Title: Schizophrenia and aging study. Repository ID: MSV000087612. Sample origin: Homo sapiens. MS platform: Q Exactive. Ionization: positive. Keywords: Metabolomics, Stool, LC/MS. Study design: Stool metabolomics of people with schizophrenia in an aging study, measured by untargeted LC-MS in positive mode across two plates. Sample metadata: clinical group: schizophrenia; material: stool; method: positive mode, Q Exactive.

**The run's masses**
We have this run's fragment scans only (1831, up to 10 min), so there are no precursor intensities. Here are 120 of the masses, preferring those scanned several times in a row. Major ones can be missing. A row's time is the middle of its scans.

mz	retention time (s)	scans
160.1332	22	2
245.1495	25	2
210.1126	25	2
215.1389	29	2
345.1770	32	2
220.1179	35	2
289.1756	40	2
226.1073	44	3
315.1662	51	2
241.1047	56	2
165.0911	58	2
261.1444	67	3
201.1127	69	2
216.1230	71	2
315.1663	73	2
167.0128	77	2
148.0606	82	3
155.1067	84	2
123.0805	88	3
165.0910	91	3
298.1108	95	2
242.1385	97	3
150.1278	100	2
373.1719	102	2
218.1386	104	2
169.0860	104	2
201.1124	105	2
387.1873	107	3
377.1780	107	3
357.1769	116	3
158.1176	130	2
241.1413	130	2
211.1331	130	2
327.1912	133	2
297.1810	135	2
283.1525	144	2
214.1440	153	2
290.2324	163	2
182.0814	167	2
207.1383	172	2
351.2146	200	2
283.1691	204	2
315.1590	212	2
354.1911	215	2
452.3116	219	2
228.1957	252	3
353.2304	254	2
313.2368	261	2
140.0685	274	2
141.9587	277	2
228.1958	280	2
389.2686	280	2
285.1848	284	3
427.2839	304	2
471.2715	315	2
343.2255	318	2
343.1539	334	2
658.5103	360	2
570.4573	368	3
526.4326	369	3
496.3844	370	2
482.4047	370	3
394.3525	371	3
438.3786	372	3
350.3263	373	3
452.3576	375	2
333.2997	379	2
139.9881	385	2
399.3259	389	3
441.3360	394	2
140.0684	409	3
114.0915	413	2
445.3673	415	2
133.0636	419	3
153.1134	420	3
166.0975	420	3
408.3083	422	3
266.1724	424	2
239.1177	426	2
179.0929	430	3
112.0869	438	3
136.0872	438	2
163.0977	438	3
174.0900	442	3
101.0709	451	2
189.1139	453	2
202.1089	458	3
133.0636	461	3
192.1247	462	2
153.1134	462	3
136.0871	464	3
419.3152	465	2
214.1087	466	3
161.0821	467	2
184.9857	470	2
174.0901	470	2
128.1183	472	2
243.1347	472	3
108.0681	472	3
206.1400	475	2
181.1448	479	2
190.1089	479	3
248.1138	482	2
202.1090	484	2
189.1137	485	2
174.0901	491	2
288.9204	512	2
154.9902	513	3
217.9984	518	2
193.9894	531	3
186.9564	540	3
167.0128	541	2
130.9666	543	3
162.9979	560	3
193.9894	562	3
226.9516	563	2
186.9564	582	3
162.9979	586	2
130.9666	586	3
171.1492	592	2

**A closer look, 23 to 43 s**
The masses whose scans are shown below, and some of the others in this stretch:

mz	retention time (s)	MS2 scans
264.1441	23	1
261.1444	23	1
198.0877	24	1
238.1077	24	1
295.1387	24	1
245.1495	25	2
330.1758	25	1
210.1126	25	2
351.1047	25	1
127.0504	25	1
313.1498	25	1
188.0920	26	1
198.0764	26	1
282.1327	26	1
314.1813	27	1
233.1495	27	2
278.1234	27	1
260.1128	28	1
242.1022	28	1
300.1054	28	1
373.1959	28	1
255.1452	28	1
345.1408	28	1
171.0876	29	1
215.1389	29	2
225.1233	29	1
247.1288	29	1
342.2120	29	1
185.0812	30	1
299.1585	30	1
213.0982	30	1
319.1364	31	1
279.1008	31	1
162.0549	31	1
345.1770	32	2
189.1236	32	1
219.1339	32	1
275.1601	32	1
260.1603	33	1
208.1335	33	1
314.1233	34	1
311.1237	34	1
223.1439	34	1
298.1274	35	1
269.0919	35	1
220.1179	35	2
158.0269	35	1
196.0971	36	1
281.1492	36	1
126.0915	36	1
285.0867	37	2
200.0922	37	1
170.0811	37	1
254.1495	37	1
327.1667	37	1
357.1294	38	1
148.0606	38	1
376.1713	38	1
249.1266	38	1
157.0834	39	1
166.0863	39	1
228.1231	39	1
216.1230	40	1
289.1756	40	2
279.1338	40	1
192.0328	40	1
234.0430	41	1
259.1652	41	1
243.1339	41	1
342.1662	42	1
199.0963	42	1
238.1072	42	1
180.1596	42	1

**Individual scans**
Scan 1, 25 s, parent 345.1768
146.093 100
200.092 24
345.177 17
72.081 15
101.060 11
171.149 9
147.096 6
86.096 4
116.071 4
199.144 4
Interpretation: Ion formula probably C14H25N4O6+. Another ion of the same compound would help confirm this. Confidence 0.53.
Peaks: 72.081: C4H10N+ | 86.096: C5H12N+ | 101.060: C5H9O2+ | 116.071: C5H10NO2+ | 146.093: C5H12N3O2+ | 171.149: C9H19N2O+ | 200.092: C9H14NO4+ | 345.177: C14H25N4O6+ (precursor)

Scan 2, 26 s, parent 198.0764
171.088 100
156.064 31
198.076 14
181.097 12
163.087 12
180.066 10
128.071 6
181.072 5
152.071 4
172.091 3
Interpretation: Ion formula probably C9H12NO4+. This scan alone may not settle the call. Much of the strong signal is not assigned to this ion.

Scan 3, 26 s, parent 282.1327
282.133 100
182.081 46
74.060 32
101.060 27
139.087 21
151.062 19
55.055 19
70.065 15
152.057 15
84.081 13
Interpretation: Small ions: 151.062 C6H7N4O+, 139.087 C7H11N2O+, 101.060 C5H9O2+, 84.081 C5H10N+, 74.060 C3H8NO+, 70.065 C4H8N+, 55.055 C4H7+. Possible markers: 84.081 (lysine or pipecolate immonium), 70.065 (proline immonium). Formula candidates: C14H20NO5+ 0.32.

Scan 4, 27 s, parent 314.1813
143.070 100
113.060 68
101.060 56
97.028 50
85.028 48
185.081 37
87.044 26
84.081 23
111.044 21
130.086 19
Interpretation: Ion formula probably C12H28NO8+. Confidence 0.81.
Peaks: 85.028: C4H5O2+ | 87.044: C4H7O2+ | 97.028: C5H5O2+ | 101.060: C5H9O2+ | 111.044: C6H7O2+ | 113.060: C6H9O2+ | 143.070: C7H11O3+ | 185.081: C9H13O4+

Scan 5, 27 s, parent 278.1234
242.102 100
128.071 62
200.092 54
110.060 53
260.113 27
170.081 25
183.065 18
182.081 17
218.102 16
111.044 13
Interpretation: Ion C11H20NO7+, likely [M+H]+ of C11H19NO7; structure open. Confidence 0.99.
Peaks: 110.060: C6H8NO+ | 111.044: C6H7O2+ | 128.071: C6H10NO2+ | 170.081: C8H12NO3+ | 182.081: C9H12NO3+ | 183.065: C9H11O4+ | 200.092: C9H14NO4+ (loss of C2H6O3) | 218.102: C9H16NO5+ (loss of C2H4O2) | 242.102: C11H16NO5+ (loss of 2 H2O) | 260.113: C11H18NO6+ (loss of H2O)

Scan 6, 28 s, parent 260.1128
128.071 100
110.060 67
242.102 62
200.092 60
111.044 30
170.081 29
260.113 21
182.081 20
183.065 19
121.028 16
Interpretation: Comes out with scan 5, and together they fit one molecule, C11H19NO7, as [M+H]+ there and [M+H-H2O]+ here. So this ion is probably C11H18NO6+.
Peaks: 110.060: C6H8NO+ | 111.044: C6H7O2+ | 121.028: C7H5O2+ | 128.071: C6H10NO2+ | 170.081: C8H12NO3+ (loss of C3H6O3) | 182.081: C9H12NO3+ (loss of C2H6O3) | 183.065: C9H11O4+ (loss of C2H7NO2) | 200.092: C9H14NO4+ (loss of C2H4O2) | 242.102: C11H16NO5+ (loss of H2O) | 260.113: C11H18NO6+ (precursor)

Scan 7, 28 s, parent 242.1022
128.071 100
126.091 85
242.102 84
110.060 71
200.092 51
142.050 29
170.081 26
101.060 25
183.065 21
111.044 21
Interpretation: Elutes with scan 5, and the two masses fit one molecule, C11H19NO7, as [M+H]+ there and [M+H-2H2O]+ here. That would make the ion C11H16NO5+.
Peaks: 101.060: C5H9O2+ | 110.060: C6H8NO+ | 111.044: C6H7O2+ | 126.091: C7H12NO+ | 128.071: C6H10NO2+ | 142.050: C6H8NO3+ | 170.081: C8H12NO3+ (loss of C3H4O2) | 183.065: C9H11O4+ (loss of C2H5NO) | 200.092: C9H14NO4+ (loss of C2H2O) | 242.102: C11H16NO5+ (precursor)

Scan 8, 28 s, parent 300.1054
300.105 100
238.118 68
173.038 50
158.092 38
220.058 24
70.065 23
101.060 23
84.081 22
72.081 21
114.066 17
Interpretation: Elutes with scan 5, and together they fit one molecule, C11H19NO7, as [M+H]+ there and [M+Na]+ here. So this ion is probably C11H19NNaO7+.

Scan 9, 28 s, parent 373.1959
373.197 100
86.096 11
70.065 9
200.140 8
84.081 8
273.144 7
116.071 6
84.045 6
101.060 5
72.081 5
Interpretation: Small ions: 116.071 C5H10NO2+, 101.060 C5H9O2+, 86.096 C5H12N+, 84.081 C5H10N+, 84.045 C4H6NO+, 72.081 C4H10N+, 70.065 C4H8N+. Possible markers: 86.096 (leucine or isoleucine immonium), 84.081 (lysine or pipecolate immonium), 84.045 (glutamate or glutamine fragment).

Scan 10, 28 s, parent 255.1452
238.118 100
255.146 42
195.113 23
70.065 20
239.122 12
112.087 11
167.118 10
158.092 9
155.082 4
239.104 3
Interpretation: Ion C11H19N4O3+, likely [M+H]+ of C11H18N4O3; structure open. Confidence 0.95.
Peaks: 70.065: C4H8N+ | 112.087: C5H10N3+ | 155.082: C7H11N2O2+ | 158.092: C6H12N3O2+ (loss of C5H7NO) | 167.118: C9H15N2O+ (loss of C2H4N2O2) | 195.113: C10H15N2O2+ (loss of CH4N2O) | 238.118: C11H16N3O3+ (loss of NH3) | 255.146: C11H19N4O3+ (precursor)

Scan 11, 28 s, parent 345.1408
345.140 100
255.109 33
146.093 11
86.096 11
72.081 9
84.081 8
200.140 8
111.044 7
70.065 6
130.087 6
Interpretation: Formula candidates: C13H21N4O7+ 0.78. If right, neutral C13H20N4O7, [M+H]+. If C13H21N4O7+: fragment formulas: 255.109 C10H15N4O4+, 200.140 C9H18N3O2+, 146.093 C5H12N3O2+, 130.087 C6H12NO2+, 111.044 C6H7O2+, 86.096 C5H12N+, 84.081 C5H10N+, 72.081 C4H10N+, 70.065 C4H8N+.

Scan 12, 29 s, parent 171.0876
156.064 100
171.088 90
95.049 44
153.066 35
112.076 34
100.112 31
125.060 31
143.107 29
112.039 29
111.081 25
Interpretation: Ion formula probably C6H11N4O2+.

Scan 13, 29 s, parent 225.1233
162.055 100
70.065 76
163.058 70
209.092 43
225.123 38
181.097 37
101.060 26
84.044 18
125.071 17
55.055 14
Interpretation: Composition C11H17N2O3+; not identified further. Confidence 0.96.
Peaks: 55.055: C4H7+ | 70.065: C4H8N+ | 84.044: C4H6NO+ | 101.060: C5H9O2+ | 125.071: C6H9N2O+ | 162.055: C9H8NO2+ | 181.097: C9H13N2O2+ (loss of C2H4O) | 209.092: C10H13N2O3+ (loss of CH4) | 225.123: C11H17N2O3+ (precursor)

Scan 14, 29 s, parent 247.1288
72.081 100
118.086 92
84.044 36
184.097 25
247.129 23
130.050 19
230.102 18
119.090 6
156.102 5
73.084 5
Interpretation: [M+H]+ of C10H18N2O5, probably gamma-glutamylvaline, CC(C)C(NC(=O)CCC(N)C(=O)O)C(=O)O. Confidence 0.71.
Structure candidates for C10H18N2O5 [M+H]+, most likely first: gamma-glutamylvaline, CC(C)C(NC(=O)CCC(N)C(=O)O)C(=O)O: 0.71 | 2-amino-5-[[(1S)-1-carboxybutyl]amino]-5-oxopentanoic acid, CCCC(NC(=O)CCC(N)C(=O)O)C(=O)O: 0.04 | other: 0.25
Peaks: 72.081: C4H10N+ valine immonium | 84.044: C4H6NO+ | 118.086: C5H12NO2+ | 130.050: C5H8NO3+ | 156.102: C8H14NO2+ (loss of C2H5NO3) | 184.097: C9H14NO3+ (loss of CH5NO2) | 230.102: C10H16NO5+ (loss of NH3) | 247.129: C10H19N2O5+ (precursor)

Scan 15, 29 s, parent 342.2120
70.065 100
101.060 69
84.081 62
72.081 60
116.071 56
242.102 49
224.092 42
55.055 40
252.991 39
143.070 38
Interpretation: Formula candidates: C14H32NO8+ 0.59. If C14H32NO8+: assigned product ions: 143.070 C7H11O3+, 101.060 C5H9O2+, 55.055 C4H7+.

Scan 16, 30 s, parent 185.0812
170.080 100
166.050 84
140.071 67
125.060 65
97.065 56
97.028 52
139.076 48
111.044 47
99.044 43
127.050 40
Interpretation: Mass differences fit CH2O2 to 139.076, C2H4O2 to 125.060. Small ions: 140.071 C7H10NO2+, 139.076 C8H11O2+, 127.050 C5H7N2O2+, 125.060 C7H9O2+, 111.044 C6H7O2+, 99.044 C5H7O2+, 97.065 C6H9O+, 97.028 C5H5O2+.

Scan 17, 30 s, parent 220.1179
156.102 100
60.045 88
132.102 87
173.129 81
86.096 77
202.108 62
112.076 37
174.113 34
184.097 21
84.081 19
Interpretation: Ion C9H18NO5+, likely [M+H]+ of C9H17NO5; structure open. Confidence 0.99.
Peaks: 60.045: C2H6NO+ | 84.081: C5H10N+ | 86.096: C5H12N+ | 112.076: C6H10NO+ | 132.102: C6H14NO2+ (loss of C3H4O3) | 156.102: C8H14NO2+ (loss of CH2O2 + H2O) | 174.113: C8H16NO3+ (loss of CH2O2) | 184.097: C9H14NO3+ (loss of 2 H2O) | 202.108: C9H16NO4+ (loss of H2O)

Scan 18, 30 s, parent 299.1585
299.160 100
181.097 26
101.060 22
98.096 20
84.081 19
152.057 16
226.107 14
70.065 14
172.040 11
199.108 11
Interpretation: Small ions: 101.060 C5H9O2+, 98.096 C6H12N+, 84.081 C5H10N+, 70.065 C4H8N+. Possible markers: 84.081 (lysine or pipecolate immonium), 70.065 (proline immonium).

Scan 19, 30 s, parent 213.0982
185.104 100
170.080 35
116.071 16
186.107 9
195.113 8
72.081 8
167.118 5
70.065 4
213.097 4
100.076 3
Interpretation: Tentatively CN(C=O)c1c(N)n(C)c(=O)n(C)c1=O (C8H12N4O3, [M+H]+). Confidence 0.62.
Structure candidates for C8H12N4O3 [M+H]+, most likely first: CN(C=O)c1c(N)n(C)c(=O)n(C)c1=O: 0.62 | other: 0.38
Peaks: 70.065: C4H8N+ | 72.081: C4H10N+ | 116.071: C5H10NO2+ (loss of C3H3N3O) | 170.080: C6H10N4O2+• | 185.104: C7H13N4O2+ (loss of CO) | 213.097: C8H13N4O3+ (precursor)

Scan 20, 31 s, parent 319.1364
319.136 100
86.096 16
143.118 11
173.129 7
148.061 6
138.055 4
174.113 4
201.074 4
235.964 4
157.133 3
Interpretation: Small ions: 174.113 C8H16NO3+, 173.129 C8H17N2O2+, 157.133 C8H17N2O+, 148.061 C5H10NO4+, 143.118 C7H15N2O+, 138.055 C7H8NO2+, 86.096 C5H12N+. Possible markers: 86.096 (leucine or isoleucine immonium).

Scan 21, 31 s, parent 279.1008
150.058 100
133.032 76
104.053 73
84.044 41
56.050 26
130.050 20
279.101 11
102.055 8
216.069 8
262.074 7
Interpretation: C10H18N2O5S, seen as [M+H]+. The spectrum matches gamma-Glutamylmethionine, CSCCC(N=C(O)CCC(N)C(=O)O)C(=O)O (MSI level 2).
Peaks: 56.050: C3H6N+ | 84.044: C4H6NO+ | 102.055: C4H8NO2+ | 104.053: C4H10NS+ | 130.050: C5H8NO3+ | 133.032: C5H9O2S+ | 150.058: C5H12NO2S+ | 216.069: C9H14NO3S+ (loss of CH5NO2) | 262.074: C10H16NO5S+ (loss of NH3) | 279.101: C10H19N2O5S+ (precursor)

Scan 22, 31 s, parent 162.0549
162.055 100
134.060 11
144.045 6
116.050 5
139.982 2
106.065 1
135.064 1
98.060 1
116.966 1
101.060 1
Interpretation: Composition C9H8NO2+; not identified further. Confidence 1.00.
Peaks: 106.065: C7H8N+ (loss of C2O2) | 116.050: C8H6N+ (loss of CH2O2) | 134.060: C8H8NO+ (loss of CO) | 144.045: C9H6NO+ (loss of H2O) | 162.055: C9H8NO2+ (precursor)

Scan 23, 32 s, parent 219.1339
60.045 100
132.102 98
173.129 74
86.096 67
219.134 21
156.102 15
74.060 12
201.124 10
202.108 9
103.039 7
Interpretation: Ion C9H19N2O4+, likely [M+H]+ of C9H18N2O4; structure open. Confidence 0.98.
Structure candidates for C9H18N2O4 [M+H]+, most likely first: Ser-Ile, CCC(C)C(NC(=O)C(N)CO)C(=O)O: 0.06 | Serylleucine, CC(C)CC(NC(=O)C(N)CO)C(=O)O: 0.05 | other: 0.89
Peaks: 60.045: C2H6NO+ | 74.060: C3H8NO+ | 86.096: C5H12N+ | 103.039: C4H7O3+ | 132.102: C6H14NO2+ (loss of C3H5NO2) | 156.102: C8H14NO2+ (loss of CH5NO2) | 173.129: C8H17N2O2+ (loss of CH2O2) | 201.124: C9H17N2O3+ (loss of H2O) | 202.108: C9H16NO4+ (loss of NH3) | 219.134: C9H19N2O4+ (precursor)

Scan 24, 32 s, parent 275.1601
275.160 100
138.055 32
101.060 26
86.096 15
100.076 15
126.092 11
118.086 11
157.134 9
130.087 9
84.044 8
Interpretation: Composition C12H23N2O5+; not identified further. Confidence 0.99.
Peaks: 84.044: C4H6NO+ | 86.096: C5H12N+ | 100.076: C5H10NO+ | 101.060: C5H9O2+ | 118.086: C5H12NO2+ | 126.092: C7H12NO+ | 130.087: C6H12NO2+ | 138.055: C7H8NO2+ | 157.134: C8H17N2O+ | 275.160: C12H23N2O5+ (precursor)

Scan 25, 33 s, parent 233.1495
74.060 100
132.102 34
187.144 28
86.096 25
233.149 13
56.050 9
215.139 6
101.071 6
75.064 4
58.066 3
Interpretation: Ion C10H21N2O4+, likely [M+H]+ of C10H20N2O4; structure open. Confidence 0.99.
Peaks: 56.050: C3H6N+ | 74.060: C3H8NO+ | 86.096: C5H12N+ | 101.071: C4H9N2O+ | 132.102: C6H14NO2+ | 187.144: C9H19N2O2+ (loss of CH2O2) | 215.139: C10H19N2O3+ (loss of H2O) | 233.149: C10H21N2O4+ (precursor)

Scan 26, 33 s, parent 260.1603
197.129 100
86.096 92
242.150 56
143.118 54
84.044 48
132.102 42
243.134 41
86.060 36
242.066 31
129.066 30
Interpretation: Ion C11H22N3O4+, likely [M+H]+ of C11H21N3O4; structure open. Confidence 0.94. Likely class: Carboxylic acids and derivatives.
Structure candidates for C11H21N3O4 [M+H]+, most likely first: Gln-Ile, CCC(C)C(NC(=O)C(N)CCC(N)=O)C(=O)O: 0.10 | Gln-Leu, CC(C)CC(NC(=O)C(N)CCC(N)=O)C(=O)O: 0.06 | other: 0.84
Peaks: 84.044: C4H6NO+ | 86.060: C4H8NO+ | 86.096: C5H12N+ | 129.066: C5H9N2O2+ | 132.102: C6H14NO2+ | 143.118: C7H15N2O+ | 197.129: C10H17N2O2+ (loss of CH5NO2) | 242.150: C11H20N3O3+ (loss of H2O) | 243.134: C11H19N2O4+ (loss of NH3)

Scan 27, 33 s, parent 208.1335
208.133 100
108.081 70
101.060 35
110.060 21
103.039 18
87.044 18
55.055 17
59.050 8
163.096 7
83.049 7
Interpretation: Composition C12H18NO2+; not identified further. Confidence 1.00.
Peaks: 55.055: C4H7+ | 59.050: C3H7O+ | 83.049: C5H7O+ | 87.044: C4H7O2+ | 101.060: C5H9O2+ | 108.081: C7H10N+ | 110.060: C6H8NO+ (loss of C6H10O) | 208.133: C12H18NO2+ (precursor)

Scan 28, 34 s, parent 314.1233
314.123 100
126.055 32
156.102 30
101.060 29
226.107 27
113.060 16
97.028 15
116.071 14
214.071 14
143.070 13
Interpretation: Composition C14H20NO7+; not identified further. Confidence 0.99.
Peaks: 97.028: C5H5O2+ | 101.060: C5H9O2+ | 113.060: C6H9O2+ | 116.071: C5H10NO2+ | 126.055: C6H8NO2+ | 143.070: C7H11O3+ | 156.102: C8H14NO2+ | 214.071: C9H12NO5+ | 226.107: C11H16NO4+ (loss of C3H4O3) | 314.123: C14H20NO7+ (precursor)

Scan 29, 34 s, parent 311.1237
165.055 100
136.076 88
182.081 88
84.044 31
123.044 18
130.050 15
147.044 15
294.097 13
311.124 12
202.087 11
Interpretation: Level 2: Glutamyltyrosine | C14H18N2O6 | [M+H]+ | C(=O)(O)C(N)CCC(O)=NC(Cc1ccc(O)cc1)C(=O)O Stereochemistry is not determined.
Peaks: 84.044: C4H6NO+ | 123.044: C7H7O2+ | 130.050: C5H8NO3+ | 136.076: C8H10NO+ tyrosine immonium | 147.044: C9H7O2+ | 165.055: C9H9O3+ | 182.081: C9H12NO3+ | 202.087: C12H12NO2+ | 294.097: C14H16NO6+ (loss of NH3) | 311.124: C14H19N2O6+ (precursor)

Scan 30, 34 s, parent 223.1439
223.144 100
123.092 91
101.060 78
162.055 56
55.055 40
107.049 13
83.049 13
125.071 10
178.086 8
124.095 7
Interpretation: Ion formula probably C12H19N2O2+. Confidence 0.77.
Peaks: 55.055: C4H7+ | 83.049: C5H7O+ | 101.060: C5H9O2+ | 107.049: C7H7O+ | 123.092: C7H11N2+ | 125.071: C6H9N2O+ (loss of C6H10O) | 178.086: C10H12NO2+ (loss of C2H7N) | 223.144: C12H19N2O2+ (precursor)

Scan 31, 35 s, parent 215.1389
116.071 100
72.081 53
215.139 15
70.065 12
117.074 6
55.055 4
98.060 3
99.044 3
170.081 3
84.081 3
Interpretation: Level 2: Valylproline | C10H18N2O3 | [M+H]+ | CC(C)C(N)C(=O)N1CCCC1C(=O)O Regioisomers cannot be ruled out by MS2.
Peaks: 55.055: C4H7+ | 70.065: C4H8N+ pyrrolinium (proline/pyrrolidine immonium) | 72.081: C4H10N+ valine immonium | 84.081: C5H10N+ | 116.071: C5H10NO2+ (loss of C5H9NO) | 170.081: C8H12NO3+ (loss of C2H7N) | 215.139: C10H19N2O3+ (precursor)

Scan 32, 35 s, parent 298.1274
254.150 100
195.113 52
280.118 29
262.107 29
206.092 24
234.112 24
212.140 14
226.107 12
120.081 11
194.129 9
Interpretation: Ion C14H20NO6+, likely [M+H]+ of C14H19NO6; structure open.

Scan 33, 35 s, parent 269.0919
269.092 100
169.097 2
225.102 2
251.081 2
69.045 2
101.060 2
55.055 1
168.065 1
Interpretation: Mass differences fit H2O to 251.081, CO2 to 225.102. Small ions: 101.060 C5H9O2+, 69.045 C3H5N2+, 55.055 C4H7+.

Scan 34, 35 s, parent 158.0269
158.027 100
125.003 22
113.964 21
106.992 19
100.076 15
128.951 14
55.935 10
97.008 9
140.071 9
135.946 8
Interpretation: Reads as inorganic or metal-containing ion. Confidence 0.80.

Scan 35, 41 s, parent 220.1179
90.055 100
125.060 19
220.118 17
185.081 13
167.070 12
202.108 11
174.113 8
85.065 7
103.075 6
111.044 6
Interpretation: Ion C9H18NO5+, likely [M+H]+ of C9H17NO5; structure open. Confidence 0.99.
Structure candidates for C9H17NO5 [M+H]+, most likely first: 2-[(2,4-dihydroxy-3,3-dimethylbutanoyl)amino]propanoic acid, CC(NC(=O)C(O)C(C)(C)CO)C(=O)O: 0.16 | pantothenic acid, CC(C)(CO)C(O)C(=O)NCCC(=O)O: 0.10 | other: 0.74
Peaks: 85.065: C5H9O+ | 90.055: C3H8NO2+ | 103.075: C5H11O2+ | 111.044: C6H7O2+ | 125.060: C7H9O2+ | 167.070: C9H11O3+ (loss of 2 H2O + NH3) | 174.113: C8H16NO3+ (loss of CH2O2) | 185.081: C9H13O4+ (loss of H2O + NH3) | 202.108: C9H16NO4+ (loss of H2O) | 220.118: C9H18NO5+ (precursor)

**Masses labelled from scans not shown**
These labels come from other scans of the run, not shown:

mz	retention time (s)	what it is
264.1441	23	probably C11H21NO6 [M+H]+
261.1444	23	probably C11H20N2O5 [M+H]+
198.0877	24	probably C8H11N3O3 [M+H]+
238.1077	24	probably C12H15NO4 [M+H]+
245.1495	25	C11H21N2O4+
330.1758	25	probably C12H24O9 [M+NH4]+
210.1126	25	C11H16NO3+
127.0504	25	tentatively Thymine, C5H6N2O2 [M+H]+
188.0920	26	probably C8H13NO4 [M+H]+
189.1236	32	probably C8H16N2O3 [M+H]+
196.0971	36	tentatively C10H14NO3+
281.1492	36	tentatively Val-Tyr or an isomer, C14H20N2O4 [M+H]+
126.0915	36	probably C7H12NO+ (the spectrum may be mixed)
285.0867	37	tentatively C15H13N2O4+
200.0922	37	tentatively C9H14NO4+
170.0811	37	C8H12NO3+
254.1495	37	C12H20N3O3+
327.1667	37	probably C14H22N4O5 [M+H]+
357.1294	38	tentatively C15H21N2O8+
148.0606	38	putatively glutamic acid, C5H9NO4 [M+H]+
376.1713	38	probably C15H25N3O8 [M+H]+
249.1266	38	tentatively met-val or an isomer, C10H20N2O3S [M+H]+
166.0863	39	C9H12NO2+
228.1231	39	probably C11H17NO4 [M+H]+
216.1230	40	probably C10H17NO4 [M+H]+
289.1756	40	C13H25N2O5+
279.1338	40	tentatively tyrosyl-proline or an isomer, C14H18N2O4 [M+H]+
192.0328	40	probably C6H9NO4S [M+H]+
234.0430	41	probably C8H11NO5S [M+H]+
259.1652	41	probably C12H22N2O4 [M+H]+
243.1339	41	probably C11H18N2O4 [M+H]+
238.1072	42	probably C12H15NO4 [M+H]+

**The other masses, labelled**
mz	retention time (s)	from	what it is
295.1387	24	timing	probably [M+H-H2O]+ of the molecule that gives 330.1758 (C12H24O9)
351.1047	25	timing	probably [M+K]+ of the molecule that gives 330.1758 (C12H24O9)
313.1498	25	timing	probably [M+H]+ of the molecule that gives 330.1758 (C12H24O9)
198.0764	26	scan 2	tentatively C9H12NO4+ (the spectrum may be mixed)
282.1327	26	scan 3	unknown
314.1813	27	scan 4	tentatively C12H28NO8+
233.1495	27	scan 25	probably C10H20N2O4 [M+H]+
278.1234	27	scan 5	probably C11H19NO7 [M+H]+
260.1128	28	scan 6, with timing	probably [M+H-H2O]+ of the molecule that gives 278.1234 (C11H19NO7)
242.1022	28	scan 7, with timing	probably [M+H-2H2O]+ of the molecule that gives 278.1234 (C11H19NO7)
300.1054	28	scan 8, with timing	probably [M+Na]+ of the molecule that gives 278.1234 (C11H19NO7)
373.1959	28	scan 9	unknown
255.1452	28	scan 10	probably C11H18N4O3 [M+H]+
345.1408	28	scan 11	unknown
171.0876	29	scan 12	tentatively C6H11N4O2+
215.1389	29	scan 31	putatively Valylproline, C10H18N2O3 [M+H]+
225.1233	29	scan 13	C11H17N2O3+
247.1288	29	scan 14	likely gamma-glutamylvaline, C10H18N2O5 [M+H]+
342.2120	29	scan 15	unknown
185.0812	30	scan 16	unknown
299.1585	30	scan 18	unknown
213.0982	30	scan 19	tentatively CN(C=O)c1c(N)n(C)c(=O)n(C)c1=O, C8H12N4O3 [M+H]+
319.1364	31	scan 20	unknown
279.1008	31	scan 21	putatively gamma-Glutamylmethionine, C10H18N2O5S [M+H]+
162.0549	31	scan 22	C9H8NO2+
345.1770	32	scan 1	tentatively C14H25N4O6+
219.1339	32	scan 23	probably C9H18N2O4 [M+H]+
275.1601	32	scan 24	C12H23N2O5+
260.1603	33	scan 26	probably C11H21N3O4 [M+H]+
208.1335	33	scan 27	C12H18NO2+
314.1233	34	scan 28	C14H20NO7+
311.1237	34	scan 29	putatively Glutamyltyrosine, C14H18N2O6 [M+H]+
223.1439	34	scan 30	tentatively C12H19N2O2+
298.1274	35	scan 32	probably C14H19NO6 [M+H]+
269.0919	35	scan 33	unknown
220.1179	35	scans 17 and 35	probably C9H17NO5 [M+H]+
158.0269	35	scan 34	probably an inorganic or metal-containing ion
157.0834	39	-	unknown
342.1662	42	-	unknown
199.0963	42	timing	probably [M+H-NH3]+ of the molecule that gives 216.1230 (C10H17NO4)
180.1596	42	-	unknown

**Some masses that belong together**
- At 25 s, 4 masses probably come from one molecule, C12H24O9: 330.1758 [M+NH4]+, 313.1498 [M+H]+, 351.1047 [M+K]+ and 295.1387 [M+H-H2O]+.
- At 27 s, 4 masses probably come from one molecule, C11H19NO7: 278.1234 [M+H]+, 300.1054 [M+Na]+, 260.1128 [M+H-H2O]+ and 242.1022 [M+H-2H2O]+.
- At 40 s, 2 masses probably come from one molecule, C10H17NO4: 216.1230 [M+H]+ and 199.0963 [M+H-NH3]+.